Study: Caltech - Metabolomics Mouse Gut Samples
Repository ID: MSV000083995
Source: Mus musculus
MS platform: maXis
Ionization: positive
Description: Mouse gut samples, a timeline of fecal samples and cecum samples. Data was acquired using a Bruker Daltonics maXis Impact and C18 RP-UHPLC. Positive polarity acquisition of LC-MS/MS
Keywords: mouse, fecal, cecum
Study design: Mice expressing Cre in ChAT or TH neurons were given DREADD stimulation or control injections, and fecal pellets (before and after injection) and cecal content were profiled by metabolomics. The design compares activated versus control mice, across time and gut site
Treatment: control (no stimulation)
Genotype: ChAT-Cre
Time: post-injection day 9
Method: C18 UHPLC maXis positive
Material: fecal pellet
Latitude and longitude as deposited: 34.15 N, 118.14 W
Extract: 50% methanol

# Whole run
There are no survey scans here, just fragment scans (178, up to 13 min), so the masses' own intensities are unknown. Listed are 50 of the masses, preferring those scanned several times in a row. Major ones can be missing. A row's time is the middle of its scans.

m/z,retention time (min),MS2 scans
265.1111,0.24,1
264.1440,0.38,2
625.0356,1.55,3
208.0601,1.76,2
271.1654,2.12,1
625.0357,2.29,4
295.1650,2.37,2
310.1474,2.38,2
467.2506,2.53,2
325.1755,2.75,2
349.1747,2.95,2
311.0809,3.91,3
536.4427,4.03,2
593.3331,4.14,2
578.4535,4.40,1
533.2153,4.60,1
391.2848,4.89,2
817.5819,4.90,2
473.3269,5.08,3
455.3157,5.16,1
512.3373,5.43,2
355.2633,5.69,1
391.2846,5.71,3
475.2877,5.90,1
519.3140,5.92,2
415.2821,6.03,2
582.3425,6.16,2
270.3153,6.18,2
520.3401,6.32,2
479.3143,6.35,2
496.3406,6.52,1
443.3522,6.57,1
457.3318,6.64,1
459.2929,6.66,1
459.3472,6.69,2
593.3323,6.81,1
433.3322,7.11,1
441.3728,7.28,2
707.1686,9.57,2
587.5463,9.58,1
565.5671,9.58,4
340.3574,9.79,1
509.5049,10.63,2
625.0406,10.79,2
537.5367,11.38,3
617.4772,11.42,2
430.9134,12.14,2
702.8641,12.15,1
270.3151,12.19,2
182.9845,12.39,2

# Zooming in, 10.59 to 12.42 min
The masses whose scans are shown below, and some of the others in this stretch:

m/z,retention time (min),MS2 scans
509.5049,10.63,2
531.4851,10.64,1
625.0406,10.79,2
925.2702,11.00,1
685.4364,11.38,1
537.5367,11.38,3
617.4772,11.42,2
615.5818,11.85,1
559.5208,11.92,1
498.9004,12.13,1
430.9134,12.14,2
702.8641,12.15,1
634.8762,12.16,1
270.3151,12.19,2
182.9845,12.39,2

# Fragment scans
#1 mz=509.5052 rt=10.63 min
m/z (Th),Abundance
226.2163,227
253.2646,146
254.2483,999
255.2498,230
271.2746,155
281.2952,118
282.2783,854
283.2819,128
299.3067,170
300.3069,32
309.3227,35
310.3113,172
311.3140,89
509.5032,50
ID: [M+H]+ of C32H64N2O2; a weak lead is N-[2-(tetradecanoylamino)ethyl]hexadecanamide, CCCCCCCCCCCCCCCC(=O)NCCNC(=O)CCCCCCCCCCCCC or something close to it. Estimated probability 0.50. Likely class: Fatty Acyls.
Peaks:
- 226.2163 C14H28NO+
- 253.2646 C16H33N2+
- 254.2483 C16H32NO+
- 271.2746 C16H35N2O+
- 281.2952 C18H37N2+
- 282.2783 C18H36NO+
- 509.5032 C32H65N2O2+ precursor

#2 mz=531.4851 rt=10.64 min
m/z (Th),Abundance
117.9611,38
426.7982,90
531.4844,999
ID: Comes out with scan 1, and together they fit one molecule, C32H64N2O2, as [M+H]+ there and [M+Na]+ here. So this ion is probably C32H64N2NaO2+.

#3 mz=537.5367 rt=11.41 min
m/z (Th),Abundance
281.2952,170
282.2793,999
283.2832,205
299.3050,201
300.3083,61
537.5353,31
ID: [M+H]+ of C34H68N2O2; a weak lead is N-[2-(hexadecanoylamino)ethyl]hexadecanamide, CCCCCCCCCCCCCCCC(=O)NCCNC(=O)CCCCCCCCCCCCCCC or something close to it. Estimated probability 0.68. Likely class: Fatty Acyls.
Peaks:
- 281.2952 C18H37N2+
- 282.2793 C18H36NO+
- 299.3050 C18H39N2O+
- 537.5353 C34H69N2O2+ precursor

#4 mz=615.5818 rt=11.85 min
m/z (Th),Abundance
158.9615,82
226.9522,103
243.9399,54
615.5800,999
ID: Reads as inorganic or metal-containing ion. Estimated probability 0.80.

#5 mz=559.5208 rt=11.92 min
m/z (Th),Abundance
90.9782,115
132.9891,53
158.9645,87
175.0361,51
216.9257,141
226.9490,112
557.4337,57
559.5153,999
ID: Reads as inorganic or metal-containing ion. Estimated probability 0.80.

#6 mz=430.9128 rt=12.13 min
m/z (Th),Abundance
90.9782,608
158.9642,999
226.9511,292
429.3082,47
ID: Reads as salt cluster ion. Estimated probability 0.80.

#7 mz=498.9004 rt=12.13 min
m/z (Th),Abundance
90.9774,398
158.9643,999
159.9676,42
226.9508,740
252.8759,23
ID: Reads as salt cluster ion. Estimated probability 0.96.

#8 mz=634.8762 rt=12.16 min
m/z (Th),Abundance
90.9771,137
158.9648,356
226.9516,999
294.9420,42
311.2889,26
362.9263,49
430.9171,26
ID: Reads as salt cluster ion. Estimated probability 0.80.

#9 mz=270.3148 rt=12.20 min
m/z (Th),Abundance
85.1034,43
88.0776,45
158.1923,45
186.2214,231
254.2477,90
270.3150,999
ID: Tentative composition C18H40N+. Estimated probability 0.55.
Peaks:
- 186.2214 C12H28N+ (C6H12 lost)
- 270.3150 C18H40N+ precursor

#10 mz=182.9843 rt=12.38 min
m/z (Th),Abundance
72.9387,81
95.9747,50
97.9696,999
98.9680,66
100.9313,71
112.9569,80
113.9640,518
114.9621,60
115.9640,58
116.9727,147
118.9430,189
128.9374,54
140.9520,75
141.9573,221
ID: Reads as inorganic or metal-containing ion. Estimated probability 0.80.

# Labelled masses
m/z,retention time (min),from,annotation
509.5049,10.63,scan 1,"tentatively N-[2-(tetradecanoylamino)ethyl]hexadecanamide or an isomer, C32H64N2O2 [M+H]+, usually a lab contaminant"
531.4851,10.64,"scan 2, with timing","probably [M+Na]+ of the molecule that gives 509.5049 (C32H64N2O2), usually a lab contaminant"
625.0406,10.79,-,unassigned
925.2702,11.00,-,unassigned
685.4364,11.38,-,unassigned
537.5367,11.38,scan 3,"tentatively N-[2-(hexadecanoylamino)ethyl]hexadecanamide or an isomer, C34H68N2O2 [M+H]+, usually a lab contaminant"
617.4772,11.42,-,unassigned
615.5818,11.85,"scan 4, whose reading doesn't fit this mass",unassigned
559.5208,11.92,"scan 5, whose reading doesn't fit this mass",unassigned
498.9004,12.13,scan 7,probably a salt cluster ion
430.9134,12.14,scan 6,probably a salt cluster ion
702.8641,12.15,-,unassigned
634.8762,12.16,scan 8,probably a salt cluster ion
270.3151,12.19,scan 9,tentatively C18H40N+
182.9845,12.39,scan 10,probably an inorganic or metal-containing ion

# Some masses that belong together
- At 10.63 min, 2 masses probably come from one molecule, tentatively N-[2-(tetradecanoylamino)ethyl]hexadecanamide or an isomer (C32H64N2O2), usually a lab contaminant: 509.5049 [M+H]+ and 531.4851 [M+Na]+.